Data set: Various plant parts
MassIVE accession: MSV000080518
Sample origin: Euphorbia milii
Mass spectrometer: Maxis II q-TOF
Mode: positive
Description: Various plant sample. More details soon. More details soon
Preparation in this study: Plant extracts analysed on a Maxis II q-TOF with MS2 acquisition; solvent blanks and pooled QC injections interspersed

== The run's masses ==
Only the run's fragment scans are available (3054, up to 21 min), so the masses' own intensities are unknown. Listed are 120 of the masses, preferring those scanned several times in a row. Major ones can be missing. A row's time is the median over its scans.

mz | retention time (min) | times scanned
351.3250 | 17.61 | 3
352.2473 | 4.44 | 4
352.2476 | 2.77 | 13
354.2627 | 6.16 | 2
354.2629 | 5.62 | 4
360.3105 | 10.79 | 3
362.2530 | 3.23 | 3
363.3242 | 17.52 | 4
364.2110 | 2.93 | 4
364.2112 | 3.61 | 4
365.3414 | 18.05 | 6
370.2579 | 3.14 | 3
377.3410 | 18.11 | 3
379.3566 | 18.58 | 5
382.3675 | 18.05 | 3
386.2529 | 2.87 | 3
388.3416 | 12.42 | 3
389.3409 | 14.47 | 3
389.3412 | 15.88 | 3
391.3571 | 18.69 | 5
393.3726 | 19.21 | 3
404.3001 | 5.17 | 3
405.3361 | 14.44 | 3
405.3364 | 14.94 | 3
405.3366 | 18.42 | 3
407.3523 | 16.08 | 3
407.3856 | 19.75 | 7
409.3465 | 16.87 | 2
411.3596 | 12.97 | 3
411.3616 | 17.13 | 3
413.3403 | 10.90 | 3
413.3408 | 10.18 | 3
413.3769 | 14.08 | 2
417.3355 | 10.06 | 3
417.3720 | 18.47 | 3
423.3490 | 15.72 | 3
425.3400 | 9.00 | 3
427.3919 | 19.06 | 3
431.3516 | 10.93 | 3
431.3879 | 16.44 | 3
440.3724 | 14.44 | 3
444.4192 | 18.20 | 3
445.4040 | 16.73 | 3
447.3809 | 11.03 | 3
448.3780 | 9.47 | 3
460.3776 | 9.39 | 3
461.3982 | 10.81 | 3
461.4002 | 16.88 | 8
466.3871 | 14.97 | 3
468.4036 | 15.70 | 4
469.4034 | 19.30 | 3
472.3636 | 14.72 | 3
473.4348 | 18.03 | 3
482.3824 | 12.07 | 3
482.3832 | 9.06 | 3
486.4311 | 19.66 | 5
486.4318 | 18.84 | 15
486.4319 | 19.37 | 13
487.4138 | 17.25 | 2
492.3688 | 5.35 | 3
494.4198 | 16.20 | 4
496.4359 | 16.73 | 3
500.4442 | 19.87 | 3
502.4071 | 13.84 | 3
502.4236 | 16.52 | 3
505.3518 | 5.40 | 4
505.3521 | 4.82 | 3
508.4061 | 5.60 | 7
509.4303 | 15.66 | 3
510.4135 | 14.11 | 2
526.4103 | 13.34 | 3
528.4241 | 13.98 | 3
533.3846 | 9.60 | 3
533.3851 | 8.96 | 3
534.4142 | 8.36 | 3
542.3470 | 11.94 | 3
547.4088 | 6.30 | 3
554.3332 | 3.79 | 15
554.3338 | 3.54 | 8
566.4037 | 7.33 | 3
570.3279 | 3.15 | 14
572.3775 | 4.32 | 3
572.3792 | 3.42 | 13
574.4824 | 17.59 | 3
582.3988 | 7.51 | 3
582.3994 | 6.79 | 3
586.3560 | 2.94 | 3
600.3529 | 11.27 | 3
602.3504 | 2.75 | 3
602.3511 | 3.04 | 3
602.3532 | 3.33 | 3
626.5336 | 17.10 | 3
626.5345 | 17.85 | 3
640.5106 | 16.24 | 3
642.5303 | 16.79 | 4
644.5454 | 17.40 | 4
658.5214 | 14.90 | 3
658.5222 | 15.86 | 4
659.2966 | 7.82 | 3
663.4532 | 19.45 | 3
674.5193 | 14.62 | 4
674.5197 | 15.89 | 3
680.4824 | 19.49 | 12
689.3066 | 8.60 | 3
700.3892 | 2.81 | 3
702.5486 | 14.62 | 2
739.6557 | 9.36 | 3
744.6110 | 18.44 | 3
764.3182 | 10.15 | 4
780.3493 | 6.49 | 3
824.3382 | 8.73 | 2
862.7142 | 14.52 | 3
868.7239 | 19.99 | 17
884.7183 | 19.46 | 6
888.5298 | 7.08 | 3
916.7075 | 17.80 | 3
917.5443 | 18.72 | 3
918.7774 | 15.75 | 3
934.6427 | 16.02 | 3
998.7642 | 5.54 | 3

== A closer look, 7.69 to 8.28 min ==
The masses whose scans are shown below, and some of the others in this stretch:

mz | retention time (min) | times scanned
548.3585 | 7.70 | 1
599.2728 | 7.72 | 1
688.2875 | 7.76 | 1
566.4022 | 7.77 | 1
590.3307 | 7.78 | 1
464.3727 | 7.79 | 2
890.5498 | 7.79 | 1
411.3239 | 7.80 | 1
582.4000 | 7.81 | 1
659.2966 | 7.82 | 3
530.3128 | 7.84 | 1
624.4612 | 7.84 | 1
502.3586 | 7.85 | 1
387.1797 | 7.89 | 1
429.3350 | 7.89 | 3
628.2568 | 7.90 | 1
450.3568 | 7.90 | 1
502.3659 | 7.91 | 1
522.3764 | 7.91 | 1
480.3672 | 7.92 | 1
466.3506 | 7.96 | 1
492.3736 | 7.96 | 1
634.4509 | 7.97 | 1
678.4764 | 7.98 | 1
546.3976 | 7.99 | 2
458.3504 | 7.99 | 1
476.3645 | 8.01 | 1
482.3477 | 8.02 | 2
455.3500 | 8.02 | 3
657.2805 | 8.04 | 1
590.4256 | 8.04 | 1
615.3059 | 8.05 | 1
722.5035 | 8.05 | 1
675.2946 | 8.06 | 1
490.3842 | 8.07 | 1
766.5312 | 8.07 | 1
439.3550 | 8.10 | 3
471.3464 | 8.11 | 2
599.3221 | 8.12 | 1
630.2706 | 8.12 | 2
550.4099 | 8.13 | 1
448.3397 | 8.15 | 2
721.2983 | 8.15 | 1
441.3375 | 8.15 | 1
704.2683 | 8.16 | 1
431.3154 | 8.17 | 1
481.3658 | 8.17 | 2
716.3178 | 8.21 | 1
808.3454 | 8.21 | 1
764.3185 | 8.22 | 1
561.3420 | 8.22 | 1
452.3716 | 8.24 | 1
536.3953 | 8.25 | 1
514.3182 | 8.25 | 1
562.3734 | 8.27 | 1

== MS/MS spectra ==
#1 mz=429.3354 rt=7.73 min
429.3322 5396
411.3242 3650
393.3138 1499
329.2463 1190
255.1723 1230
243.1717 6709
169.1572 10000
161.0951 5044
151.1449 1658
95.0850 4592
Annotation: Best ion formula, uncertain: C28H45O3+. (p = 0.80).
Peak assignments:
95.0850: C7H11+
161.0951: C11H13O+
169.1572: C11H21O+
243.1717: C17H23O+
255.1723: C18H23O+
329.2463: C22H33O2+
393.3138: C28H41O+
411.3242: C28H43O2+
429.3322: C28H45O3+ precursor

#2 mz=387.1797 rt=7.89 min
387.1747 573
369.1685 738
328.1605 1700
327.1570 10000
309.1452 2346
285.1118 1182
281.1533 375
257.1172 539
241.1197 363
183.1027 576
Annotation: Best ion formula, uncertain: C22H27O6+. Possibly formed in the source. (p = 0.71).
Peak assignments:
183.1027: C10H15O3+
257.1172: C16H17O3+
285.1118: C17H17O4+
309.1452: C20H21O3+
327.1570: C20H23O4+
369.1685: C22H25O5+

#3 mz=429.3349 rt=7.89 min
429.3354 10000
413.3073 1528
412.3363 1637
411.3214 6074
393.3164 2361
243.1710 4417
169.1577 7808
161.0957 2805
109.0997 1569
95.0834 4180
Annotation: Best ion formula, uncertain: C28H45O3+. (p = 0.80).
Peak assignments:
95.0834: C7H11+
109.0997: C8H13+
161.0957: C11H13O+
169.1577: C11H21O+
243.1710: C17H23O+
393.3164: C28H41O+
411.3214: C28H43O2+
413.3073: C27H41O3+
429.3354: C28H45O3+ precursor

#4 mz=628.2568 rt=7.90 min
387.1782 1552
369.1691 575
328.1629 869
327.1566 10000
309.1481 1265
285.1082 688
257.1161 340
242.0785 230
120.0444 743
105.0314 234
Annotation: Candidate ion formulas, none certain: C29H42NO14+ 0.20; C36H38NO9+ 0.14; C24H42N3O16+ 0.10.

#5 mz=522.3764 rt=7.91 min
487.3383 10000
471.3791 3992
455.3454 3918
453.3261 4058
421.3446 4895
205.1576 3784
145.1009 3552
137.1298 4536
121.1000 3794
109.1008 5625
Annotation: Best ion formula, uncertain: C30H52NO6+. (p = 0.66).
Peak assignments:
109.1008: C8H13+
145.1009: C11H13+
205.1576: C14H21O+
487.3383: C30H47O5+

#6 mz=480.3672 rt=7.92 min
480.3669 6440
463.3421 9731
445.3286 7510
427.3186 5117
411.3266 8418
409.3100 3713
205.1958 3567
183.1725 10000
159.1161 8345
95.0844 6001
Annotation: Best ion formula, uncertain: C28H50NO5+. (p = 0.85).
Peak assignments:
95.0844: C7H11+
159.1161: C12H15+
183.1725: C12H23O+
205.1958: C15H25+
409.3100: C28H41O2+
427.3186: C28H43O3+
445.3286: C28H45O4+
463.3421: C28H47O5+
480.3669: C28H50NO5+ precursor

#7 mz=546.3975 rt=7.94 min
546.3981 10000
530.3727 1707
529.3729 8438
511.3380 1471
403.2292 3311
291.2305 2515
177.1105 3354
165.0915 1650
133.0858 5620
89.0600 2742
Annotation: The ion is C29H56NO8+. (p = 0.99).
Peak assignments:
165.0915: C10H13O2+
291.2305: C19H31O2+
403.2292: C20H35O8+
529.3729: C29H53O8+
530.3727: C28H52NO8+
546.3981: C29H56NO8+ precursor

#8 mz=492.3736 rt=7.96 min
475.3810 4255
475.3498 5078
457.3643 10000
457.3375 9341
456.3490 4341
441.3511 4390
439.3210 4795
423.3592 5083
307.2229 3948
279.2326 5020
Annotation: Losses from the precursor: NH3 to 475.3498, H2O + NH3 to 457.3375, 2 H2O to 456.3490. Candidate ion formulas, none certain: C28H50N3O4+ 0.26.

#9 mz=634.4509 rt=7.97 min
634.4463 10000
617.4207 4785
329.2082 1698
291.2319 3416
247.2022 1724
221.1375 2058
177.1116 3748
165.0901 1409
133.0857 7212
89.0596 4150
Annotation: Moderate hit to Nonoxynol-9, CCCCCCCCCc1ccc(OCCOCCOCCOCCOCCOCCOCCOCCOCCO)cc1; C33H60O10 as [M+NH4]+. The formula is firmer than the structure. Belongs to Benzenoids / Phenol ethers.
Peak assignments:
89.0596: C4H9O2+
165.0901: C10H13O2+
177.1116: C8H17O4+
221.1375: C10H21O5+
247.2022: C17H27O+
291.2319: C19H31O2+
617.4207: C33H61O10+
634.4463: C33H64NO10+ precursor

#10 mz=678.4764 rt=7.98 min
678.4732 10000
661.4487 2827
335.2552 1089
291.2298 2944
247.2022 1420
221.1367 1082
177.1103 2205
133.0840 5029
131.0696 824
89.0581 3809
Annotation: Likely formula C35H64O11 ([M+NH4]+, ion C35H68NO11+). (p = 0.75).
Structure candidates for C35H64O11 [M+NH4]+, most likely first:
CCCCCCCCCc1ccc(OCCOCCOCCOCCOCCOCCOCCOCCOCCOCCO)cc1 (0.27)
CCCCCCC(C)(C)c1ccc(OCCOCCOCCOCCOCCOCCOCCOCCOCCOCCO)cc1 (0.16)
CC(C)CC(C)CC(C)c1ccc(OCCOCCOCCOCCOCCOCCOCCOCCOCCOCCO)cc1 (0.04)
other (0.53)
Peak assignments:
89.0581: C4H9O2+
131.0696: C6H11O3+
133.0840: C6H13O3+
177.1103: C8H17O4+
221.1367: C10H21O5+
247.2022: C17H27O+
291.2298: C19H31O2+
335.2552: C21H35O3+
661.4487: C35H65O11+
678.4732: C35H68NO11+ precursor

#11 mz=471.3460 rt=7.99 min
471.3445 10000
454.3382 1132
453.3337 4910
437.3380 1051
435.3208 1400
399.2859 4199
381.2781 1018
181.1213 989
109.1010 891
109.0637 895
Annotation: The ion is C30H47O4+. (p = 1.00).
Peak assignments:
109.0637: C7H9O+
109.1010: C8H13+
181.1213: C11H17O2+
381.2781: C26H37O2+
399.2859: C26H39O3+
435.3208: C30H43O2+
453.3337: C30H45O3+
471.3445: C30H47O4+ precursor

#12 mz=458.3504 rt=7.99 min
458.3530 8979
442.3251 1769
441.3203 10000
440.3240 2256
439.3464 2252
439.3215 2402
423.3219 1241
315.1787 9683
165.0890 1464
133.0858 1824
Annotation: Losses from the precursor: NH3 to 441.3203. Candidate ion formulas, none certain: C25H48NO6+ 0.39.

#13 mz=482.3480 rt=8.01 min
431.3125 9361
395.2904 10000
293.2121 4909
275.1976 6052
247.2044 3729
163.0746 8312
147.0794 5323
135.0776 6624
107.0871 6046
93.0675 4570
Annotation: Low-mass fragments fit 107.0871 C8H11+.

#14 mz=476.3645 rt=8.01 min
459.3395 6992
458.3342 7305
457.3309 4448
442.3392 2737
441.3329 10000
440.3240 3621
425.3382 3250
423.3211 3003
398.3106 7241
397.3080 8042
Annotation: Losses from the precursor: NH3 to 459.3395. Candidate ion formulas, none certain: C24H50N3O6+ 0.30.

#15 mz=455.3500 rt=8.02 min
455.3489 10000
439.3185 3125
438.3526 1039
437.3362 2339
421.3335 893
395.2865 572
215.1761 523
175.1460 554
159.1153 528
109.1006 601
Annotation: The ion is C30H47O3+. A better scan would help confirm this. (p = 0.95).
Peak assignments:
109.1006: C8H13+
159.1153: C12H15+
175.1460: C13H19+
437.3362: C30H45O2+
439.3185: C29H43O3+
455.3489: C30H47O3+ precursor

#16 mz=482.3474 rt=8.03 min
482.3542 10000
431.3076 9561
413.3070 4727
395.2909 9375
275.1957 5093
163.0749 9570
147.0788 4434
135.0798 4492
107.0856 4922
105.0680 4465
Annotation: No confident match or formula.

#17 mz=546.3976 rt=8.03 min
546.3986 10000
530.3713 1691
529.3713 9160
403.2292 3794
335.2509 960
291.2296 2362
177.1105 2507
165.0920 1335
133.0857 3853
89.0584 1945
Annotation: Likely formula C29H52O8 ([M+NH4]+, ion C29H56NO8+). (p = 0.95). Likely class: Benzene and substituted derivatives.
Structure candidates for C29H52O8 [M+NH4]+, most likely first:
CCCCCCC(C)(C)c1ccc(OCCOCCOCCOCCOCCOCCOCCO)cc1 (0.20)
CCCCCCCCCc1ccc(OCCOCCOCCOCCOCCOCCOCCO)cc1 (0.15)
CCC(C)CCC(CC)c1ccc(OCCOCCOCCOCCOCCOCCOCCO)cc1 (0.05)
CC(C)CCCCCCc1ccc(OCCOCCOCCOCCOCCOCCOCCO)cc1 (0.04)
other (0.56)
Peak assignments:
165.0920: C10H13O2+
291.2296: C19H31O2+
403.2292: C20H35O8+
529.3713: C29H53O8+
530.3713: C28H52NO8+
546.3986: C29H56NO8+ precursor

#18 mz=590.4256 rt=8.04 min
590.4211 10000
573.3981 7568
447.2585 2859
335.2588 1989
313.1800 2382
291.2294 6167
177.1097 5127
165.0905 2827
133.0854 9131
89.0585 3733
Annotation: Likely formula C31H56O9 ([M+NH4]+, ion C31H60NO9+). (p = 0.76).
Structure candidates for C31H56O9 [M+NH4]+, most likely first:
CCCCCCC(C)(C)c1ccc(OCCOCCOCCOCCOCCOCCOCCOCCO)cc1 (0.19)
CCCCCCCCCc1ccc(OCCOCCOCCOCCOCCOCCOCCOCCO)cc1 (0.18)
other (0.63)
Peak assignments:
165.0905: C10H13O2+
291.2294: C19H31O2+
313.1800: C20H25O3+
447.2585: C22H39O9+
573.3981: C31H57O9+
590.4211: C31H60NO9+ precursor

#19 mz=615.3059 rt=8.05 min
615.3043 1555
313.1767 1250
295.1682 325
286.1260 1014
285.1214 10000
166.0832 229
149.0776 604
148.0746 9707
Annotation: Best ion formula, uncertain: C32H48NaO10+. Another ion of the same compound would help confirm this. (p = 0.57)

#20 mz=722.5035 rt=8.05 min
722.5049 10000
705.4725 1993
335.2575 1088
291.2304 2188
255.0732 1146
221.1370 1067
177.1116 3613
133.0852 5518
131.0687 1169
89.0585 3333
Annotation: The ion is C37H72NO12+. (p = 0.97).
Peak assignments:
89.0585: C4H9O2+
131.0687: C6H11O3+
177.1116: C8H17O4+
221.1370: C10H21O5+
291.2304: C19H31O2+
335.2575: C21H35O3+
705.4725: C37H69O12+
722.5049: C37H72NO12+ precursor

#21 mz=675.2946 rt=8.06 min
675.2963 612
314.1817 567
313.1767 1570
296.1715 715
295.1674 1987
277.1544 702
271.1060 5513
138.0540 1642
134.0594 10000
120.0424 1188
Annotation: Unassigned.

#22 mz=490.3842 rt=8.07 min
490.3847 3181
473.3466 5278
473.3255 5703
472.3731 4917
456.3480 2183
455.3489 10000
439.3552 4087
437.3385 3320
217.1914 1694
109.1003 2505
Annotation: The ion is C30H52NO4+. A better scan would help confirm this. (p = 0.93).
Peak assignments:
109.1003: C8H13+
437.3385: C30H45O2+
455.3489: C30H47O3+
456.3480: C29H46NO3+
472.3731: C30H50NO3+
490.3847: C30H52NO4+ precursor

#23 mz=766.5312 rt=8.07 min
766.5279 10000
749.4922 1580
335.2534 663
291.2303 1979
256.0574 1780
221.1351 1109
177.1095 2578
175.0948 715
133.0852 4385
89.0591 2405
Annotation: Tentatively CCCCCCCCCc1ccc(OCCOCCOCCOCCOCCOCCOCCOCCOCCOCCOCCOCCO)cc1 or a related isomer (C39H72O13, [M+NH4]+). (p = 0.51).
Structure candidates for C39H72O13 [M+NH4]+, most likely first:
CCCCCCCCCc1ccc(OCCOCCOCCOCCOCCOCCOCCOCCOCCOCCOCCOCCO)cc1 (0.14)
CCCCCCC(C)(C)c1ccc(OCCOCCOCCOCCOCCOCCOCCOCCOCCOCCOCCOCCO)cc1 (0.13)
other (0.73)
Peak assignments:
89.0591: C4H9O2+
175.0948: C8H15O4+
291.2303: C19H31O2+
335.2534: C21H35O3+
766.5279: C39H76NO13+ precursor

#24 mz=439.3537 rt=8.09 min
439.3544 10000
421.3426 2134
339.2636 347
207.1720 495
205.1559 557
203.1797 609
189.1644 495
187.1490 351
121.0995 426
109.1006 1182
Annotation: The ion is C30H47O2+. (p = 1.00). Likely class: Prenol lipids.
Peak assignments:
109.1006: C8H13+
187.1490: C14H19+
189.1644: C14H21+
203.1797: C15H23+
205.1559: C14H21O+
207.1720: C14H23O+
339.2636: C24H35O+
421.3426: C30H45O+
439.3544: C30H47O2+ precursor

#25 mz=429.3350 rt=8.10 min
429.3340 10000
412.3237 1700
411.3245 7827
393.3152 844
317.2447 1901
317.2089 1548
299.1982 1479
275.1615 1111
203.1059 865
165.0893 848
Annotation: Likely formula C28H44O3 ([M+H]+, ion C28H45O3+). (p = 0.83).
Structure candidates for C28H44O3 [M+H]+, most likely first:
CC(C)CCCC(C)C1CCC2C3=C(CCC21C)C1(C)CCC(=O)C(C)(C)C1C(=O)O3 (in silico) (0.12)
other (0.88)
Peak assignments:
165.0893: C10H13O2+
203.1059: C13H15O2+
275.1615: C17H23O3+
299.1982: C20H27O2+
317.2089: C20H29O3+
317.2447: C21H33O2+
393.3152: C28H41O+
411.3245: C28H43O2+
429.3340: C28H45O3+ precursor

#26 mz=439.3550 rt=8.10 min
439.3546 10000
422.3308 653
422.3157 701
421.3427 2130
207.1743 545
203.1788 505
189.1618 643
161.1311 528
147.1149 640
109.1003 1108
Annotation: Best ion formula, uncertain: C30H47O2+. (p = 0.88).
Peak assignments:
109.1003: C8H13+
147.1149: C11H15+
189.1618: C14H21+
203.1788: C15H23+
207.1743: C14H23O+
421.3427: C30H45O+
439.3546: C30H47O2+ precursor

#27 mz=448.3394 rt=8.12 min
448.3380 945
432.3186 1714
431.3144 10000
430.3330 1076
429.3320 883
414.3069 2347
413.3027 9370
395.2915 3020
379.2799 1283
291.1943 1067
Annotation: Likely formula C27H42O4 ([M+NH4]+, ion C27H46NO4+). (p = 0.85).
Peak assignments:
291.1943: C18H27O3+
379.2799: C23H39O4+
395.2915: C27H39O2+
413.3027: C27H41O3+
430.3330: C27H44NO3+
431.3144: C27H43O4+
448.3380: C27H46NO4+ precursor

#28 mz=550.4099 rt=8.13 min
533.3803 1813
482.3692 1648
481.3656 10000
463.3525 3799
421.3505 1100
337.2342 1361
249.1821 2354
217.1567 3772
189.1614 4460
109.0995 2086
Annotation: Best ion formula, uncertain: C32H56NO6+. (p = 0.79).
Structure candidates for C32H52O6 [M+NH4]+, most likely first:
Alisol A 23-acetate, CC(=O)OC(CC(C)C1=C2CC(O)C3C4(C)CCC(=O)C(C)(C)C4CCC3(C)C2(C)CC1)C(O)C(C)(C)O (0.08)
alisol A 24-acetate, CC(=O)OC(C(O)CC(C)C1=C2CC(O)C3C4(C)CCC(=O)C(C)(C)C4CCC3(C)C2(C)CC1)C(C)(C)O (0.04)
other (0.88)
Peak assignments:
109.0995: C8H13+
189.1614: C14H21+
217.1567: C15H21O+
249.1821: C16H25O2+
337.2342: C20H33O4+
533.3803: C32H53O6+

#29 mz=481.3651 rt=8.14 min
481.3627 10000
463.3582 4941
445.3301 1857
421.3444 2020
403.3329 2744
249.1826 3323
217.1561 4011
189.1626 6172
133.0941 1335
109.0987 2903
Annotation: The ion is C32H49O3+. A better scan would help confirm this. (p = 0.95).
Peak assignments:
189.1626: C14H21+
217.1561: C15H21O+
249.1826: C16H25O2+
403.3329: C30H43+
421.3444: C30H45O+
463.3582: C32H47O2+
481.3627: C32H49O3+ precursor

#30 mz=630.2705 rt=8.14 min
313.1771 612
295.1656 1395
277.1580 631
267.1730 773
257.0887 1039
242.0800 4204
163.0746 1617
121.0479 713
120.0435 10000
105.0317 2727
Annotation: Candidate ion formulas, none certain: C36H40NO9+ 0.13.

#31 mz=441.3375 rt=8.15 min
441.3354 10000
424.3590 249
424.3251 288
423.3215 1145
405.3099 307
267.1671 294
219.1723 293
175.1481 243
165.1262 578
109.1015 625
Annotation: Best ion formula, uncertain: C29H45O3+. (p = 0.62).
Peak assignments:
109.1015: C8H13+
165.1262: C11H17O+
175.1481: C13H19+
219.1723: C15H23O+
405.3099: C29H41O+
423.3215: C29H43O2+
441.3354: C29H45O3+ precursor

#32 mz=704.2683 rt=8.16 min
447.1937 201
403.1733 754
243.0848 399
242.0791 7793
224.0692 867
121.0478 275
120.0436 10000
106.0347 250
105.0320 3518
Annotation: Candidate ion formulas, none certain: C38H42NO12+ 0.14.

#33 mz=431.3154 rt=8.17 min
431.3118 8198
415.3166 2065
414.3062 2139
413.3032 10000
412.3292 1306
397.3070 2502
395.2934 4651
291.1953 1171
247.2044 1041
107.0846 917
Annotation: Elutes with scan 27, and the two masses fit one molecule, C27H42O4, as [M+NH4]+ there and [M+H]+ here. That would make the ion C27H43O4+.
Peak assignments:
107.0846: C8H11+
247.2044: C17H27O+
291.1953: C18H27O3+
395.2934: C27H39O2+
413.3032: C27H41O3+
431.3118: C27H43O4+ precursor

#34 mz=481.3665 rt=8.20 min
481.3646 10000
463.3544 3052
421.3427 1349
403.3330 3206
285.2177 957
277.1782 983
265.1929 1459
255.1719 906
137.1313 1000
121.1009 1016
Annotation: The ion is C32H49O3+. (p = 0.97).
Peak assignments:
137.1313: C10H17+
255.1719: C18H23O+
265.1929: C20H25+
277.1782: C17H25O3+
285.2177: C20H29O+
403.3330: C30H43+
421.3427: C30H45O+
463.3544: C32H47O2+
481.3646: C32H49O3+ precursor

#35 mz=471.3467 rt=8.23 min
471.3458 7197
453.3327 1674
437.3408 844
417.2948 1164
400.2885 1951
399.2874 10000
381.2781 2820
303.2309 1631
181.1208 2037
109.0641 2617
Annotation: The ion is C30H47O4+. (p = 0.99).
Peak assignments:
109.0641: C7H9O+
181.1208: C11H17O2+
303.2309: C20H31O2+
381.2781: C26H37O2+
399.2874: C26H39O3+
417.2948: C26H41O4+
453.3327: C30H45O3+
471.3458: C30H47O4+ precursor

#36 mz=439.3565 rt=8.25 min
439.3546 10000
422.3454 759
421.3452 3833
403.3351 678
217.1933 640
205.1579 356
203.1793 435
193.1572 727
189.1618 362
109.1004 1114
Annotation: The ion is C30H47O2+. (p = 1.00). Likely class: Prenol lipids.
Peak assignments:
109.1004: C8H13+
189.1618: C14H21+
193.1572: C13H21O+
203.1793: C15H23+
205.1579: C14H21O+
217.1933: C16H25+
403.3351: C30H43+
421.3452: C30H45O+
439.3546: C30H47O2+ precursor

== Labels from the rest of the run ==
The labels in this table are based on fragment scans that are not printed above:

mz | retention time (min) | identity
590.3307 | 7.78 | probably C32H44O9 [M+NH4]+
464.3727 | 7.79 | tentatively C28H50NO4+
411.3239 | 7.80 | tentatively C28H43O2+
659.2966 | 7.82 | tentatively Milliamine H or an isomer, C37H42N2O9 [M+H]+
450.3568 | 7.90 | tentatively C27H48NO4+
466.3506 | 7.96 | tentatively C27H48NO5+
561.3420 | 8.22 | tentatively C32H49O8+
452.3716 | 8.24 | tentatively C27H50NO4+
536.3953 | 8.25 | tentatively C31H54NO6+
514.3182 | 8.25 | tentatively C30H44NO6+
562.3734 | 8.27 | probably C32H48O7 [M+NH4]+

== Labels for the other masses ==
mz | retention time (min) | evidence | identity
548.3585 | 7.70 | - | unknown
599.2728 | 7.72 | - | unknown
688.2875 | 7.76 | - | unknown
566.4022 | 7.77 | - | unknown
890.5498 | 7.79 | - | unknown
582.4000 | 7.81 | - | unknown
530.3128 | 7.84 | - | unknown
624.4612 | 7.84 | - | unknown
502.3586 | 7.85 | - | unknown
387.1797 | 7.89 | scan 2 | tentatively C22H27O6+
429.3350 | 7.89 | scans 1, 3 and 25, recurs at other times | probably C28H44O3 [M+H]+ (perhaps background, or a peak's tail)
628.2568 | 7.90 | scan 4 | unknown
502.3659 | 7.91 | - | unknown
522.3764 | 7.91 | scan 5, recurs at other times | tentatively C30H52NO6+ (perhaps background, or a peak's tail)
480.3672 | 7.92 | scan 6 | tentatively C28H50NO5+
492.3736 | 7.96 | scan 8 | unknown
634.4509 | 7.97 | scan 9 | tentatively Nonoxynol-9 or an isomer, C33H60O10 [M+NH4]+, usually a lab contaminant
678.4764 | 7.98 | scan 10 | probably C35H64O11 [M+NH4]+, in a PEG-type series, so probably a contaminant
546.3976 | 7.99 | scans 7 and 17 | probably C29H52O8 [M+NH4]+, in a PEG-type series, so probably a contaminant
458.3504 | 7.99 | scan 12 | unknown
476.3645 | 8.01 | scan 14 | unknown
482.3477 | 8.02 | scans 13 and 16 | unknown
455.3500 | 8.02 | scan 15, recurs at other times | probably C30H47O3+ (perhaps background, or a peak's tail)
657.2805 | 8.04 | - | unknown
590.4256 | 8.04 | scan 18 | probably C31H56O9 [M+NH4]+, in a PEG-type series, so probably a contaminant
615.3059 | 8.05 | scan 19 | tentatively C32H48NaO10+
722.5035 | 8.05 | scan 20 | C37H72NO12+, in a PEG-type series, so probably a contaminant
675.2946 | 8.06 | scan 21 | unknown
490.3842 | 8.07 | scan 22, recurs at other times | probably C30H52NO4+ (perhaps background, or a peak's tail)
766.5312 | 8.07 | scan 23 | tentatively CCCCCCCCCc1ccc(OCCOCCOCCOCCOCCOCCOCCOCCOCCOCCOCCOCCO)cc1 or an isomer, C39H72O13 [M+NH4]+, usually a lab contaminant
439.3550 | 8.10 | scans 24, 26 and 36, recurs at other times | C30H47O2+ (perhaps background, or a peak's tail)
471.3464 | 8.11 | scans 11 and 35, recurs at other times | C30H47O4+ (perhaps background, or a peak's tail)
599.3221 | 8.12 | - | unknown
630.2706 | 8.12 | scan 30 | unknown
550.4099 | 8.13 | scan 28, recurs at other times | tentatively C32H56NO6+ (perhaps background, or a peak's tail)
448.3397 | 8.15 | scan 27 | probably C27H42O4 [M+NH4]+
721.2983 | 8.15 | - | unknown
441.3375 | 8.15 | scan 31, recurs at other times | tentatively C29H45O3+ (perhaps background, or a peak's tail)
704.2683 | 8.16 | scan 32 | unknown
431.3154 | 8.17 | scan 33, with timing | probably [M+H]+ of the molecule that gives 448.3397 (C27H42O4)
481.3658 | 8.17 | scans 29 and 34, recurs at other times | probably C32H49O3+ (perhaps background, or a peak's tail)
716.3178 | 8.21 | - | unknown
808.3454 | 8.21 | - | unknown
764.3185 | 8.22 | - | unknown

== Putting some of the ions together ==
- At 8.15 min, 2 masses probably come from one molecule, C27H42O4: 448.3397 [M+NH4]+ and 431.3154 [M+H]+.